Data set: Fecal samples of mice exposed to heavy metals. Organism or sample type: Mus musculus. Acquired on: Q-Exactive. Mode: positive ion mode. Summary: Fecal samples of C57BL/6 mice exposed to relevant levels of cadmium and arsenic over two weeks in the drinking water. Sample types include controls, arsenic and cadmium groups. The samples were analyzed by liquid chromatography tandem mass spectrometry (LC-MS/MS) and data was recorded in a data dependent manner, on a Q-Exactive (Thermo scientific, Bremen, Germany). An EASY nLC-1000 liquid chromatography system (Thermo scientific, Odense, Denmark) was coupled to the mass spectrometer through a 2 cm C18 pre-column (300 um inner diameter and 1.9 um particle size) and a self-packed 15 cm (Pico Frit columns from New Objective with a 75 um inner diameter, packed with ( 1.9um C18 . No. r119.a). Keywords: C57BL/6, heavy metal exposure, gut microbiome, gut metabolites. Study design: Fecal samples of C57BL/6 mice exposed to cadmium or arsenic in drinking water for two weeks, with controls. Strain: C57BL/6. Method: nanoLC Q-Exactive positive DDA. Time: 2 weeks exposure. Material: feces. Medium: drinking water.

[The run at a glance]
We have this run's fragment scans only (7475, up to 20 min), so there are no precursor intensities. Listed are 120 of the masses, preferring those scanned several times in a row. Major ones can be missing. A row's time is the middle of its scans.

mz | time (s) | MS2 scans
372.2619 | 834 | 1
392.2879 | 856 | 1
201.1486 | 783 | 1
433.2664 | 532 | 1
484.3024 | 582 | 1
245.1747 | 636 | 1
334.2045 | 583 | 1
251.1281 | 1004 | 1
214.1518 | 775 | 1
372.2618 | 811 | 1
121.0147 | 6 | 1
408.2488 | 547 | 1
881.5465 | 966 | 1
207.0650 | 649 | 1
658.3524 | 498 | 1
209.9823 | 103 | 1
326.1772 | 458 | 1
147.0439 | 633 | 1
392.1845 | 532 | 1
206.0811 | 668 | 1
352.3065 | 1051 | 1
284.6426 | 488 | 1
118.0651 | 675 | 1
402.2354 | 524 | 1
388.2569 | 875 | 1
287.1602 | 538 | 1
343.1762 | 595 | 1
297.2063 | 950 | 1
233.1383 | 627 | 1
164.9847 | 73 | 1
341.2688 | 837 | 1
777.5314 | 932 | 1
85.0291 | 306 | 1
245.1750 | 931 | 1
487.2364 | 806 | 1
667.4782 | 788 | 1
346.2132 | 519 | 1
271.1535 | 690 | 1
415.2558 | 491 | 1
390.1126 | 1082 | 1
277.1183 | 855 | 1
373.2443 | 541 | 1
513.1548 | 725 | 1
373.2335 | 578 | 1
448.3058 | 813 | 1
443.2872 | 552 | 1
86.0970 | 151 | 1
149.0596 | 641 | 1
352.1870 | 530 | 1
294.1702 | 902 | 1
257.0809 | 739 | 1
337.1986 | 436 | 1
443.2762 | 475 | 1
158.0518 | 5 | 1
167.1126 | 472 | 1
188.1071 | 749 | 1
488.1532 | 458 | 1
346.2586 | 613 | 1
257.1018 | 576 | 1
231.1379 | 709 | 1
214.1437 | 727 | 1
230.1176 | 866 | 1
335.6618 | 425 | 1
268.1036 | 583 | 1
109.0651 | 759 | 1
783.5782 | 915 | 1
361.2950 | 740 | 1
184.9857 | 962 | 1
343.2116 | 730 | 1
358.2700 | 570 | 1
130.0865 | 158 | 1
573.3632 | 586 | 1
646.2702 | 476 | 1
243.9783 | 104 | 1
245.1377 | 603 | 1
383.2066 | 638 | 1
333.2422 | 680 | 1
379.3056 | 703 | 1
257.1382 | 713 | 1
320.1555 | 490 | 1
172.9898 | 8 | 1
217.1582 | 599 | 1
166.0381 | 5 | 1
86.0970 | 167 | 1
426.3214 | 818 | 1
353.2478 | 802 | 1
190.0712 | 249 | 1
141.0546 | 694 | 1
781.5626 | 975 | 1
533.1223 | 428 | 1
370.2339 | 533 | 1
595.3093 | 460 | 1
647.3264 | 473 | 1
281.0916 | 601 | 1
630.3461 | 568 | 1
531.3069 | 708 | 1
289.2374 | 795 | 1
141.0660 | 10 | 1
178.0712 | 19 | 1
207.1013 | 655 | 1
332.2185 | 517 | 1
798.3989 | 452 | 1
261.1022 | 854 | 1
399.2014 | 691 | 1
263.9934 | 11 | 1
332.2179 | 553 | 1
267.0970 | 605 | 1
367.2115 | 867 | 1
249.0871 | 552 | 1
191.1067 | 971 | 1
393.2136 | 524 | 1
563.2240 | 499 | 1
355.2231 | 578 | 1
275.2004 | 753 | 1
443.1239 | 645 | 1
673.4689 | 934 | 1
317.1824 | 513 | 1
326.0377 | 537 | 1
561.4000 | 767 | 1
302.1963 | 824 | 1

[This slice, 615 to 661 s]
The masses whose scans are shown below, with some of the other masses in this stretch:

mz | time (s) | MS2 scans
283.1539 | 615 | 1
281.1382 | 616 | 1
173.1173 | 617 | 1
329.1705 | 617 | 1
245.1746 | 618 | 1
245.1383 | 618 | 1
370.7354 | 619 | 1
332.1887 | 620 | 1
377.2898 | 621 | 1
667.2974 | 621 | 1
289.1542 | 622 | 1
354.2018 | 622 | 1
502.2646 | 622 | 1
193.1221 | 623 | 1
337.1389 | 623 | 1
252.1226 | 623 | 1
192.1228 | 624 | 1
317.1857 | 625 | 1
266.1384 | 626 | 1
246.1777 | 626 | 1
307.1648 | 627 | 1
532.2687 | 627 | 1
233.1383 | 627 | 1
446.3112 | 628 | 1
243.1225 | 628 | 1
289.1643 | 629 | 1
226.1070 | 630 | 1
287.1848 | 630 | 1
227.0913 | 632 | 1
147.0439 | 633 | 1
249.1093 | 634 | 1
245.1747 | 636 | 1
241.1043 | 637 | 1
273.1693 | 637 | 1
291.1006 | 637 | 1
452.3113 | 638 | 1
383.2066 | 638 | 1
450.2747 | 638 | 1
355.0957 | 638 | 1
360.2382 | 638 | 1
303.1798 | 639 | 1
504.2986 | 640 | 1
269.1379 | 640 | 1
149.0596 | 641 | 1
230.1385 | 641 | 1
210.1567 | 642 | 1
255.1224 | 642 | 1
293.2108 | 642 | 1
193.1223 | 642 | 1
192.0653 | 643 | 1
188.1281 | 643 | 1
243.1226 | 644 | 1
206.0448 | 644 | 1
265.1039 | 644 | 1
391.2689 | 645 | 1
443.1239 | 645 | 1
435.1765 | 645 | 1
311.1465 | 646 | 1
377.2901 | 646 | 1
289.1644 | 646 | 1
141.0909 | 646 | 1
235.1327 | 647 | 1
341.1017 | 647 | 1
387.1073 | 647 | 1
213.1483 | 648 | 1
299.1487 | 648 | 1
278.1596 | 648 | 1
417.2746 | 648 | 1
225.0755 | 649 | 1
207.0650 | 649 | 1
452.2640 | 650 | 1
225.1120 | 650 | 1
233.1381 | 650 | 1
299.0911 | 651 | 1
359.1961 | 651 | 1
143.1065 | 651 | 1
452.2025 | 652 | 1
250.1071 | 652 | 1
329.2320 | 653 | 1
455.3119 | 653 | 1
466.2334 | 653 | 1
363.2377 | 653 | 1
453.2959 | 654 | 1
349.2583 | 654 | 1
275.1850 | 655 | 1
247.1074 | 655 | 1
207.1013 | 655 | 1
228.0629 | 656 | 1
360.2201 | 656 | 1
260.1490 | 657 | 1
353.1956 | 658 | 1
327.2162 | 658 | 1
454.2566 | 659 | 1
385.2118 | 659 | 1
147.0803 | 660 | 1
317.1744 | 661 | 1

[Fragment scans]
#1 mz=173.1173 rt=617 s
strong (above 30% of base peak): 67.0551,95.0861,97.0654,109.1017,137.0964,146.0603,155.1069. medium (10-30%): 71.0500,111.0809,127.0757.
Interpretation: Likely formula C9H16O3 ([M+H]+, ion C9H17O3+).
Annotated peaks: 67.0551: C5H7+; 71.0500: C4H7O+; 95.0861: C7H11+; 97.0654: C6H9O+; 109.1017: C8H13+; 111.0809: C7H11O+; 127.0757: C7H11O2+; 137.0964: C9H13O+; 155.1069: C9H15O2+

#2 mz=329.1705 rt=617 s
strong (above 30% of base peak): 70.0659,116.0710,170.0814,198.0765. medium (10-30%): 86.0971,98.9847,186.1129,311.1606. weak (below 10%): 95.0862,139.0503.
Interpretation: Likely formula C15H24N2O6 ([M+H]+, ion C15H25N2O6+).
Annotated peaks: 70.0659: C4H8N+; 86.0971: C5H12N+; 95.0862: C7H11+; 116.0710: C5H10NO2+; 139.0503: C6H7N2O2+; 170.0814: C8H12NO3+; 186.1129: C9H16NO3+; 198.0765: C9H12NO4+; 311.1606: C15H23N2O5+

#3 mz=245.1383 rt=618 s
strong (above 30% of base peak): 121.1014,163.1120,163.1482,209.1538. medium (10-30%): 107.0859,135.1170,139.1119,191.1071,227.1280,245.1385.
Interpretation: Likely formula C12H20O5 ([M+H]+, ion C12H21O5+).
Annotated peaks: 107.0859: C8H11+; 121.1014: C9H13+; 135.1170: C10H15+; 139.1119: C9H15O+; 163.1120: C11H15O+; 191.1071: C12H15O2+; 227.1280: C12H19O4+; 245.1385: C12H21O5+ precursor

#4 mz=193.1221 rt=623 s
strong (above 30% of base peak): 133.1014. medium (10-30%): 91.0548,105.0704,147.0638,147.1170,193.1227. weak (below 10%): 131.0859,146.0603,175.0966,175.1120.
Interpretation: [M+H-H2O]+ of C12H18O3, probably Jasmonic acid, CCC=CCC1C(=O)CCC1CC(=O)O.
Annotated peaks: 91.0548: C7H7+; 105.0704: C8H9+; 131.0859: C10H11+; 133.1014: C10H13+; 147.1170: C11H15+; 175.1120: C12H15O+; 193.1227: C12H17O2+ precursor
Ranked candidates for C12H18O3 [M+H-H2O]+: Jasmonic acid, CCC=CCC1C(=O)CCC1CC(=O)O (75%); other (25%)

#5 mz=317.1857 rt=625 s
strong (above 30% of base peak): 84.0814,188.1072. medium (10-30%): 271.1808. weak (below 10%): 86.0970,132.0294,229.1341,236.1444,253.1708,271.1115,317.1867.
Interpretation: Formula only (level 4): C18H24N2O3, [M+H]+.
Annotated peaks: 84.0814: C5H10N+; 188.1072: C12H14NO+; 253.1708: C17H21N2+; 271.1808: C17H23N2O+; 317.1867: C18H25N2O3+ precursor

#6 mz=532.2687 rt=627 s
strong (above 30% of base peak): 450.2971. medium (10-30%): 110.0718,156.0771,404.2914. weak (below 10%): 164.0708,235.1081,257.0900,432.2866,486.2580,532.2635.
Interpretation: Small ions: 156.0771 C6H10N3O2+, 110.0718 C5H8N3+. Formula candidates: C24H42N3O8S+, score 0.10. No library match.

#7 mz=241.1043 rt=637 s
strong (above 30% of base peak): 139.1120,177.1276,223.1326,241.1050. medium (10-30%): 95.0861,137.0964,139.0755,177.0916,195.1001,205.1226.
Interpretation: Ion formula C10H18NaO5+; adduct and structure open. Another ion of the same compound would help confirm this.
Annotated peaks: 95.0861: C7H11+; 137.0964: C9H13O+; 139.0755: C8H11O2+; 139.1120: C9H15O+; 195.1001: C9H16NaO3+; 241.1050: C10H18NaO5+ precursor

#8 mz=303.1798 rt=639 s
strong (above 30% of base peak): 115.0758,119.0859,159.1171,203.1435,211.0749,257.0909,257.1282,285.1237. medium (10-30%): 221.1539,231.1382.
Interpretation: Ion formula C15H27O6+; adduct and structure open.
Annotated peaks: 115.0758: C6H11O2+; 119.0859: C9H11+; 159.1171: C12H15+; 203.1435: C14H19O+; 221.1539: C14H21O2+; 231.1382: C15H19O2+

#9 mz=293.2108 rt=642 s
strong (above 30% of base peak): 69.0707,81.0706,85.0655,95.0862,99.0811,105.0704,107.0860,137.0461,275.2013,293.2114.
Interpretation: Ion formula C18H29O3+; adduct and structure open.
Annotated peaks: 69.0707: C5H9+; 81.0706: C6H9+; 85.0655: C5H9O+; 95.0862: C7H11+; 99.0811: C6H11O+; 105.0704: C8H9+; 107.0860: C8H11+; 275.2013: C18H27O2+; 293.2114: C18H29O3+ precursor

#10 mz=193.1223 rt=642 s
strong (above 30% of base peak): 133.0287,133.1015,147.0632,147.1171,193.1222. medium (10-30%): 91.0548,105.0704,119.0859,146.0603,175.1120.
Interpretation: [M+H-H2O]+ of C12H18O3, probably Jasmonic acid, CCC=CCC1C(=O)CCC1CC(=O)O.
Annotated peaks: 91.0548: C7H7+; 105.0704: C8H9+; 119.0859: C9H11+; 133.1015: C10H13+; 147.1171: C11H15+; 175.1120: C12H15O+; 193.1222: C12H17O2+ precursor
Ranked candidates for C12H18O3 [M+H-H2O]+: Jasmonic acid, CCC=CCC1C(=O)CCC1CC(=O)O (72%); other (28%)

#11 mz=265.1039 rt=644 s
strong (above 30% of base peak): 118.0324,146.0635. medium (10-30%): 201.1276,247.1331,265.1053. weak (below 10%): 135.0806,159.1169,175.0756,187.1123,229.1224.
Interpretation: Best ion formula, uncertain: C12H18NaO5+. Another ion of the same compound would help confirm this. Some main peaks are unassigned, so the spectrum may be mixed.

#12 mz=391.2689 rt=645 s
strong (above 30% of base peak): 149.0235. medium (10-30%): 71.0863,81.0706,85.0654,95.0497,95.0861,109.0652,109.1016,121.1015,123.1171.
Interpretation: Small ions: 123.1171 C9H15+, 121.1015 C9H13+, 109.1016 C8H13+, 109.0652 C7H9O+, 95.0861 C7H11+, 95.0497 C6H7O+, 85.0654 C5H9O+, 81.0706 C6H9+, 71.0863 C5H11+. No formula scored well. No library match.

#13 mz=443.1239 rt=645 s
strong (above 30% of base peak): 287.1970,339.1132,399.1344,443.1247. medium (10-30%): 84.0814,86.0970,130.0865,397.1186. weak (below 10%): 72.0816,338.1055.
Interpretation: Best ion formula, uncertain: C25H19N2O6+.
Annotated peaks: 339.1132: C22H15N2O2+; 397.1186: C24H17N2O4+; 399.1344: C24H19N2O4+; 443.1247: C25H19N2O6+ precursor
Ranked candidates for C25H18N2O6 [M+H]+: O=C(O)Cc1c(-c2ccc3c(c2)OCCO3)nc2ccc([N+](=O)[O-])cc2c1-c1ccccc1 (38%); other (62%)

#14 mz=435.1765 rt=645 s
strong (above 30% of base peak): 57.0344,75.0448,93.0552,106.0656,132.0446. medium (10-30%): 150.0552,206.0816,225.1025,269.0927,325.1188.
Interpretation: Best ion formula, uncertain: C21H27N2O8+.
Annotated peaks: 57.0344: C3H5O+; 75.0448: C3H7O2+; 93.0552: C3H9O3+; 106.0656: C7H8N+; 132.0446: C8H6NO+; 150.0552: C8H8NO2+; 206.0816: C11H12NO3+; 225.1025: C14H13N2O+; 269.0927: C15H13N2O3+; 325.1188: C18H17N2O4+
Ranked candidates for C21H26N2O8 [M+H]+: O=C(Nc1ccc(Cc2ccc(NC(=O)OCC(O)CO)cc2)cc1)OCC(O)CO (in silico) (18%); other (82%)

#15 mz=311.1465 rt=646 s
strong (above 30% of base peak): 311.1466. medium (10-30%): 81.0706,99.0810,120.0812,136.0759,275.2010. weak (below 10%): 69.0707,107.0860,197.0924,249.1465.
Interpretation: Small ions: 120.0812 C8H10N+, 107.0860 C8H11+, 99.0810 C6H11O+, 81.0706 C6H9+, 69.0707 C5H9+. No formula scored well. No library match.

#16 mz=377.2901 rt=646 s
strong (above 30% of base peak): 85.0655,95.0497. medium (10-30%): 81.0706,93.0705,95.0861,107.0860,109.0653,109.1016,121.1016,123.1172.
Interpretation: Best ion formula, uncertain: C20H41O6+. The call may need more than this one scan.
Annotated peaks: 81.0706: C6H9+; 85.0655: C5H9O+; 93.0705: C7H9+; 95.0497: C6H7O+; 95.0861: C7H11+; 107.0860: C8H11+; 109.0653: C7H9O+; 109.1016: C8H13+; 121.1016: C9H13+; 123.1172: C9H15+

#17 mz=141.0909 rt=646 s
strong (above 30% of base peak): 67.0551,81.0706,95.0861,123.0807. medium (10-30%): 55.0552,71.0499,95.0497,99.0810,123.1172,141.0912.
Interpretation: Likely formula C8H12O2 ([M+H]+, ion C8H13O2+).
Annotated peaks: 55.0552: C4H7+; 67.0551: C5H7+; 71.0499: C4H7O+; 81.0706: C6H9+; 95.0497: C6H7O+; 95.0861: C7H11+; 99.0810: C6H11O+; 123.0807: C8H11O+; 141.0912: C8H13O2+ precursor

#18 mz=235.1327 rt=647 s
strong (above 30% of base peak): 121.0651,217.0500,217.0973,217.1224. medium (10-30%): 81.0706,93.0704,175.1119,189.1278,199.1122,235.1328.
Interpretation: Ion formula C14H19O3+; adduct and structure open.
Annotated peaks: 81.0706: C6H9+; 93.0704: C7H9+; 121.0651: C8H9O+; 175.1119: C12H15O+; 189.1278: C13H17O+; 199.1122: C14H15O+; 217.1224: C14H17O2+; 235.1328: C14H19O3+ precursor

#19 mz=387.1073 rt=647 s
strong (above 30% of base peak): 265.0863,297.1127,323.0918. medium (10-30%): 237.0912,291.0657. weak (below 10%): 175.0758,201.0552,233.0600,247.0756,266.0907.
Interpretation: Likely formula C20H18O8 ([M+H]+, ion C20H19O8+).
Annotated peaks: 175.0758: C11H11O2+; 201.0552: C12H9O3+; 233.0600: C16H9O2+; 237.0912: C16H13O2+; 247.0756: C17H11O2+; 265.0863: C17H13O3+; 291.0657: C18H11O4+; 297.1127: C18H17O4+; 323.0918: C19H15O5+
Ranked candidates for C20H18O8 [M+H]+: COc1cc(C=C2C(=O)OC(c3ccc(O)c(OC)c3)C2C(=O)O)ccc1O (8%); COc1cc(C=C(C(=O)O)C(=Cc2ccc(O)c(OC)c2)C(=O)O)ccc1O (6%); DCA-CC, COc1cc(C2Oc3c(OC)cc(C=CC(=O)O)cc3C2C(=O)O)ccc1O (5%); COc1cc(C=C(C(=O)O)c2c(C=CC(=O)O)ccc(OC)c2O)ccc1O (3%); other (78%)

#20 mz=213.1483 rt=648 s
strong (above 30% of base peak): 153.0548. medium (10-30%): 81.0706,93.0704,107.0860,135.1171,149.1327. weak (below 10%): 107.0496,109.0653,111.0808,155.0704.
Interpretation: Best ion formula, uncertain: C12H21O3+. Some main peaks are unassigned, so the spectrum may be mixed.

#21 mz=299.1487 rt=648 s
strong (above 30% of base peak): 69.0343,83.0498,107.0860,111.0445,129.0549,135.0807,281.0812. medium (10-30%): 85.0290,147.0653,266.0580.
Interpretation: Best ion formula, uncertain: C15H23O6+. A better scan would help confirm this.
Annotated peaks: 69.0343: C4H5O+; 83.0498: C5H7O+; 85.0290: C4H5O2+; 107.0860: C8H11+; 111.0445: C6H7O2+; 129.0549: C6H9O3+; 135.0807: C9H11O+; 147.0653: C6H11O4+

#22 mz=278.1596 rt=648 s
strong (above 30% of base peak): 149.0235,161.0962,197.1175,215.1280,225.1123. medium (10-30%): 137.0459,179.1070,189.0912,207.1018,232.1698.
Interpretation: Likely formula C12H20O6 ([M+NH4]+, ion C12H24NO6+).
Annotated peaks: 137.0459: C4H9O5+; 149.0235: C8H5O3+; 161.0962: C11H13O+; 179.1070: C11H15O2+; 189.0912: C12H13O2+; 197.1175: C11H17O3+; 207.1018: C12H15O3+; 215.1280: C11H19O4+; 225.1123: C12H17O4+
Ranked candidates for C12H20O6 [M+NH4]+: O=C(O)CCCCCCCC(=O)CC(O)C(=O)O (in silico) (14%); 8-[(2S,4S)-2,4-dihydroxy-3-oxooxolan-2-yl]octanoic acid, O=C(O)CCCCCCCC1(O)OCC(O)C1=O (9%); other (77%)

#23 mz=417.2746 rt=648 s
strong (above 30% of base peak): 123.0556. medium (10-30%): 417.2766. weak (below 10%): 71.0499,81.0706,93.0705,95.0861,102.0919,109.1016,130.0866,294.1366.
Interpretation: Small ions: 81.0706 C6H9+. Formula candidates: C24H37N2O4+, score 0.47. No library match.

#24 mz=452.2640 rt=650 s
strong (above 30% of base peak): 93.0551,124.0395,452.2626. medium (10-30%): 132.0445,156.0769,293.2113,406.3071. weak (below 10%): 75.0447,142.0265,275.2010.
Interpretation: Small ions: 156.0769 C6H10N3O2+, 93.0551 C3H9O3+, 75.0447 C3H7O2+. No formula scored well. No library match.

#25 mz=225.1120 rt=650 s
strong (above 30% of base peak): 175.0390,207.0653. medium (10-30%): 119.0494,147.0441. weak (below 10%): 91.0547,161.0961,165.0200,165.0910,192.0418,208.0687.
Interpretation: Ion formula C12H17O4+; adduct and structure open. A better scan would help confirm this. Some main peaks are unassigned, so the spectrum may be mixed.

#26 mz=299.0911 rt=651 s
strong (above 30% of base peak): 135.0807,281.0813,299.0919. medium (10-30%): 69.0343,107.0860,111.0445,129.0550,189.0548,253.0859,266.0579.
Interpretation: Likely formula C17H14O5 ([M+H]+, ion C17H15O5+).
Annotated peaks: 69.0343: C4H5O+; 111.0445: C6H7O2+; 129.0550: C6H9O3+; 135.0807: C9H11O+; 189.0548: C11H9O3+; 253.0859: C16H13O3+; 266.0579: C16H10O4+•; 281.0813: C17H13O4+; 299.0919: C17H15O5+ precursor

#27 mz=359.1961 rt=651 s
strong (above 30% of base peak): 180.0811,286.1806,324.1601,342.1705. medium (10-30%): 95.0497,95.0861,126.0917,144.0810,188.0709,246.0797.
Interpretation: Best ion formula, uncertain: C20H27N2O4+.
Annotated peaks: 95.0497: C6H7O+; 95.0861: C7H11+; 126.0917: C7H12NO+; 144.0810: C10H10N+; 180.0811: C13H10N+; 188.0709: C11H10NO2+; 286.1806: C18H24NO2+; 324.1601: C20H22NO3+; 342.1705: C20H24NO4+

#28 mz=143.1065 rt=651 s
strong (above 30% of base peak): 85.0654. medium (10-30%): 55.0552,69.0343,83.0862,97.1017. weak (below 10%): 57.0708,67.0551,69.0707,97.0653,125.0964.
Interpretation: Likely formula C8H14O2 ([M+H]+, ion C8H15O2+). A better scan would help confirm this.
Annotated peaks: 55.0552: C4H7+; 67.0551: C5H7+; 69.0343: C4H5O+; 69.0707: C5H9+; 83.0862: C6H11+; 85.0654: C5H9O+; 97.0653: C6H9O+; 97.1017: C7H13+; 125.0964: C8H13O+

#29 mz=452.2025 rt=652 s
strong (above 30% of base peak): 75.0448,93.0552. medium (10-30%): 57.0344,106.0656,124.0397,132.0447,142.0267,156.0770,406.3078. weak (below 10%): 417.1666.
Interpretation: Likely formula C21H26N2O8 ([M+NH4]+, ion C21H30N3O8+). A better scan would help confirm this.
Annotated peaks: 57.0344: C3H5O+; 75.0448: C3H7O2+; 93.0552: C3H9O3+; 106.0656: C7H8N+; 124.0397: C6H6NO2+; 132.0447: C8H6NO+; 142.0267: C6H6O4+•; 156.0770: C6H10N3O2+; 417.1666: C21H25N2O7+
Ranked candidates for C21H26N2O8 [M+NH4]+: O=C(Nc1ccc(Cc2ccc(NC(=O)OCC(O)CO)cc2)cc1)OCC(O)CO (in silico) (17%); O=C(Nc1ccc(Cc2ccc(NC(=O)OC(CO)CO)cc2)cc1)OC(CO)CO (5%); other (78%)

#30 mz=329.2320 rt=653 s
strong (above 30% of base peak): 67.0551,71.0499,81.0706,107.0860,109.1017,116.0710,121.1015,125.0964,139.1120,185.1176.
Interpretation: Small ions: 121.1015 C9H13+, 116.0710 C5H10NO2+, 109.1017 C8H13+, 107.0860 C8H11+, 81.0706 C6H9+, 71.0499 C4H7O+, 67.0551 C5H7+. No formula scored well. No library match.

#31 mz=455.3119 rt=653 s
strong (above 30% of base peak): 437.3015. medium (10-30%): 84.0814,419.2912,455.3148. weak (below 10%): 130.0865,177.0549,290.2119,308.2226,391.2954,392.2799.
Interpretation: Likely formula C24H42N2O6 ([M+H]+, ion C24H43N2O6+).
Annotated peaks: 84.0814: C5H10N+; 130.0865: C6H12NO2+; 177.0549: C10H9O3+; 290.2119: C18H28NO2+; 308.2226: C18H30NO3+; 391.2954: C23H39N2O3+; 392.2799: C23H38NO4+; 419.2912: C24H39N2O4+; 437.3015: C24H41N2O5+; 455.3148: C24H43N2O6+ precursor

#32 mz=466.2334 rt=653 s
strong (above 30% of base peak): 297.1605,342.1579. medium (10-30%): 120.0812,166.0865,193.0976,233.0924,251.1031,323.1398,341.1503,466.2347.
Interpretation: Formula only (level 4): C26H31N3O5, [M+H]+.
Annotated peaks: 120.0812: C8H10N+; 166.0865: C9H12NO2+; 193.0976: C10H13N2O2+; 233.0924: C12H13N2O3+; 251.1031: C12H15N2O4+; 297.1605: C18H21N2O2+; 323.1398: C19H19N2O3+; 341.1503: C19H21N2O4+; 342.1579: C19H22N2O4+•; 466.2347: C26H32N3O5+ precursor

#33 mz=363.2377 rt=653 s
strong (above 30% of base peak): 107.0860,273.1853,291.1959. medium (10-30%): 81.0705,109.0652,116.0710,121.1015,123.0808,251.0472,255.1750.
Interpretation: Small ions: 121.1015 C9H13+, 116.0710 C5H10NO2+, 109.0652 C7H9O+, 107.0860 C8H11+, 81.0705 C6H9+. No formula scored well. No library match.

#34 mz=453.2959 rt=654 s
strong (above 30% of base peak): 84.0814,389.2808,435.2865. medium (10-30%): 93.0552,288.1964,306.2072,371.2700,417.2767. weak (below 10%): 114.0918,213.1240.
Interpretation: Likely formula C24H40N2O6 ([M+H]+, ion C24H41N2O6+).
Annotated peaks: 84.0814: C5H10N+; 93.0552: C3H9O3+; 114.0918: C6H12NO+; 213.1240: C10H17N2O3+; 288.1964: C18H26NO2+; 306.2072: C18H28NO3+; 371.2700: C23H35N2O2+; 389.2808: C23H37N2O3+; 417.2767: C24H37N2O4+; 435.2865: C24H39N2O5+

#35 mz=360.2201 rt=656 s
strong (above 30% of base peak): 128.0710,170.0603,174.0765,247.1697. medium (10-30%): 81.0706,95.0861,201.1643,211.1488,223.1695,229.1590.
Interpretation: Best ion formula, uncertain: C18H34NO4S+.
Annotated peaks: 81.0706: C6H9+; 95.0861: C7H11+; 128.0710: C6H10NO2+; 174.0765: C7H12NO4+; 201.1643: C15H21+; 211.1488: C16H19+; 223.1695: C14H23O2+; 229.1590: C16H21O+; 247.1697: C16H23O2+

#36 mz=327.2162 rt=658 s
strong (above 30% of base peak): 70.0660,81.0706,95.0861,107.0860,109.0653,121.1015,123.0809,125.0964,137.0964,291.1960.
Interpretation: Precursor loses 2 H2O to 291.1960. Small ions: 123.0809 C8H11O+, 121.1015 C9H13+, 109.0653 C7H9O+, 107.0860 C8H11+, 95.0861 C7H11+, 81.0706 C6H9+, 70.0660 C4H8N+. No formula scored well. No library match.

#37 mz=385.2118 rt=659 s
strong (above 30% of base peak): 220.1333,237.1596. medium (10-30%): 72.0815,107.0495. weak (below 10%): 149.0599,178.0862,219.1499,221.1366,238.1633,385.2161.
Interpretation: Ion formula C22H29N2O4+; adduct and structure open.
Annotated peaks: 72.0815: C4H10N+; 107.0495: C7H7O+; 149.0599: C9H9O2+; 220.1333: C13H18NO2+; 237.1596: C13H21N2O2+; 385.2161: C22H29N2O4+ precursor

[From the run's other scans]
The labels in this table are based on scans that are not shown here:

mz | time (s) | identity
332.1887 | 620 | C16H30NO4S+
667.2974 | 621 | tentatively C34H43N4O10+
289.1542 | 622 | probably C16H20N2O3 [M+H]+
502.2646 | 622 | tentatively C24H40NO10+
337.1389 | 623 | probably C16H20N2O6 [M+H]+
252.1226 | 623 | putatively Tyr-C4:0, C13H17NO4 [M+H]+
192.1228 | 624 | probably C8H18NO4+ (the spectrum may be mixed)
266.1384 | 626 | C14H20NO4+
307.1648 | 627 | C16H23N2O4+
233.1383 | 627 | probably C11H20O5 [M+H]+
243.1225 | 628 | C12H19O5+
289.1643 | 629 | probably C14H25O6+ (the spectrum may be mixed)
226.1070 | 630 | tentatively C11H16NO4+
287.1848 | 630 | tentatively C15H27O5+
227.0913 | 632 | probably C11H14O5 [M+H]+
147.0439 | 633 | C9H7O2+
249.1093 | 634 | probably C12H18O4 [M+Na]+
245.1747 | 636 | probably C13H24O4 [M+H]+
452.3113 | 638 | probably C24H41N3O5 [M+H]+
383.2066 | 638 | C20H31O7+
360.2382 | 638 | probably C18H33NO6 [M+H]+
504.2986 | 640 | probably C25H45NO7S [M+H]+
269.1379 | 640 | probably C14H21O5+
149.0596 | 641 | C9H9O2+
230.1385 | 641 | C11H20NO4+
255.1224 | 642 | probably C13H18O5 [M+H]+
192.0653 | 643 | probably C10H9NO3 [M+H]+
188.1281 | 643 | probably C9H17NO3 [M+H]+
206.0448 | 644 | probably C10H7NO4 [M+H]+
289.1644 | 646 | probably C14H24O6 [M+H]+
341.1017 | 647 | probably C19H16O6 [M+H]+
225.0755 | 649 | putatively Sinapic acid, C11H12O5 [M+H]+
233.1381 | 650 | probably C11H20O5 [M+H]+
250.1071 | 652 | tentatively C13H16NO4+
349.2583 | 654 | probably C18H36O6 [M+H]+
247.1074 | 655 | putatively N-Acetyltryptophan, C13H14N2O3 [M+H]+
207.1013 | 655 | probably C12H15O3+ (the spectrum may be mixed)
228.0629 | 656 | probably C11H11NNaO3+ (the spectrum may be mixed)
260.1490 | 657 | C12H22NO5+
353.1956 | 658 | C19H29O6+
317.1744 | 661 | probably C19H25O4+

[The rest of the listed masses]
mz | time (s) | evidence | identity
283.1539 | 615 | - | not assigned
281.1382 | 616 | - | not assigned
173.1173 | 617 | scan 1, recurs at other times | probably C9H16O3 [M+H]+ (perhaps background, or a peak's tail)
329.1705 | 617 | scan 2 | probably C15H24N2O6 [M+H]+
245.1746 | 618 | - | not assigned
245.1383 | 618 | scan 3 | probably C12H20O5 [M+H]+
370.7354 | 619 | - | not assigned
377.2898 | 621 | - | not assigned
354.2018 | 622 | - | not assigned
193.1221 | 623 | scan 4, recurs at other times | likely Jasmonic acid, C12H18O3 [M+H-H2O]+ (perhaps background, or a peak's tail)
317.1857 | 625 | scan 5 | probably C18H24N2O3 [M+H]+
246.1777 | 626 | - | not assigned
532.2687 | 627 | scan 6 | not assigned
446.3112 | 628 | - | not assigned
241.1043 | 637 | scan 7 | probably C10H18NaO5+
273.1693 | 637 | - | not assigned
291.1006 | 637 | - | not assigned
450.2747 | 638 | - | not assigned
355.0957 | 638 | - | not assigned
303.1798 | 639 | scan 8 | C15H27O6+
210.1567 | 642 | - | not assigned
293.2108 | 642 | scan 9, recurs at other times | C18H29O3+ (perhaps background, or a peak's tail)
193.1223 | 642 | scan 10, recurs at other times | likely Jasmonic acid, C12H18O3 [M+H-H2O]+ (perhaps background, or a peak's tail)
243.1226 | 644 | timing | probably [M+H-H2O]+ of the molecule that gives 278.1596 (C12H20O6)
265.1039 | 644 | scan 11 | tentatively C12H18NaO5+ (the spectrum may be mixed)
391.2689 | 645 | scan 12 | not assigned
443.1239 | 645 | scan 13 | tentatively C25H19N2O6+
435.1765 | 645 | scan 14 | tentatively C21H27N2O8+
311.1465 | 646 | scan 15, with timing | probably [M+Na]+ of the molecule that gives 289.1644 (C14H24O6)
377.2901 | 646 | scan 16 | tentatively C20H41O6+
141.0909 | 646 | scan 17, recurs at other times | probably C8H12O2 [M+H]+ (perhaps background, or a peak's tail)
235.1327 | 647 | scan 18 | C14H19O3+
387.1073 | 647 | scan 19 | probably C20H18O8 [M+H]+
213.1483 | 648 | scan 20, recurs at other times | tentatively C12H21O3+ (the spectrum may be mixed) (perhaps background, or a peak's tail)
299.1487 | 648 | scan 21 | tentatively C15H23O6+
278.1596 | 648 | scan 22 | probably C12H20O6 [M+NH4]+
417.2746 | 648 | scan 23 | not assigned
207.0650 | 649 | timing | probably [M+H-H2O]+ of the molecule that gives 225.0755 (putatively Sinapic acid)
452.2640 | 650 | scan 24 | not assigned
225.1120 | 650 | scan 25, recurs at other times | probably C12H17O4+ (the spectrum may be mixed) (perhaps background, or a peak's tail)
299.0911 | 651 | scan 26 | probably C17H14O5 [M+H]+
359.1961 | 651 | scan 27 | tentatively C20H27N2O4+
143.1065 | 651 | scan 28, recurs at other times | probably C8H14O2 [M+H]+ (perhaps background, or a peak's tail)
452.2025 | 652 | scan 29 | probably C21H26N2O8 [M+NH4]+
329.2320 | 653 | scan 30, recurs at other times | not assigned (perhaps background, or a peak's tail)
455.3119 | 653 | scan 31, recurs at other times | probably C24H42N2O6 [M+H]+ (perhaps background, or a peak's tail)
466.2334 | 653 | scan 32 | probably C26H31N3O5 [M+H]+
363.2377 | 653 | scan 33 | not assigned
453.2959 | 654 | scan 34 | probably C24H40N2O6 [M+H]+
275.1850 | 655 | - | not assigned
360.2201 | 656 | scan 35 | tentatively C18H34NO4S+
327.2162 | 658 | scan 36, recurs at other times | not assigned (perhaps background, or a peak's tail)
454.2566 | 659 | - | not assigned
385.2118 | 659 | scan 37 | C22H29N2O4+
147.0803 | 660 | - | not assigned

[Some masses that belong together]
- At 646 s, 2 masses probably come from one molecule, C14H24O6: 289.1644 [M+H]+ and 311.1465 [M+Na]+.
- At 648 s, 2 masses probably come from one molecule, C12H20O6: 278.1596 [M+NH4]+ and 243.1226 [M+H-H2O]+.
- At 649 s, 2 masses probably come from one molecule, putatively Sinapic acid (C11H12O5): 225.0755 [M+H]+ and 207.0650 [M+H-H2O]+.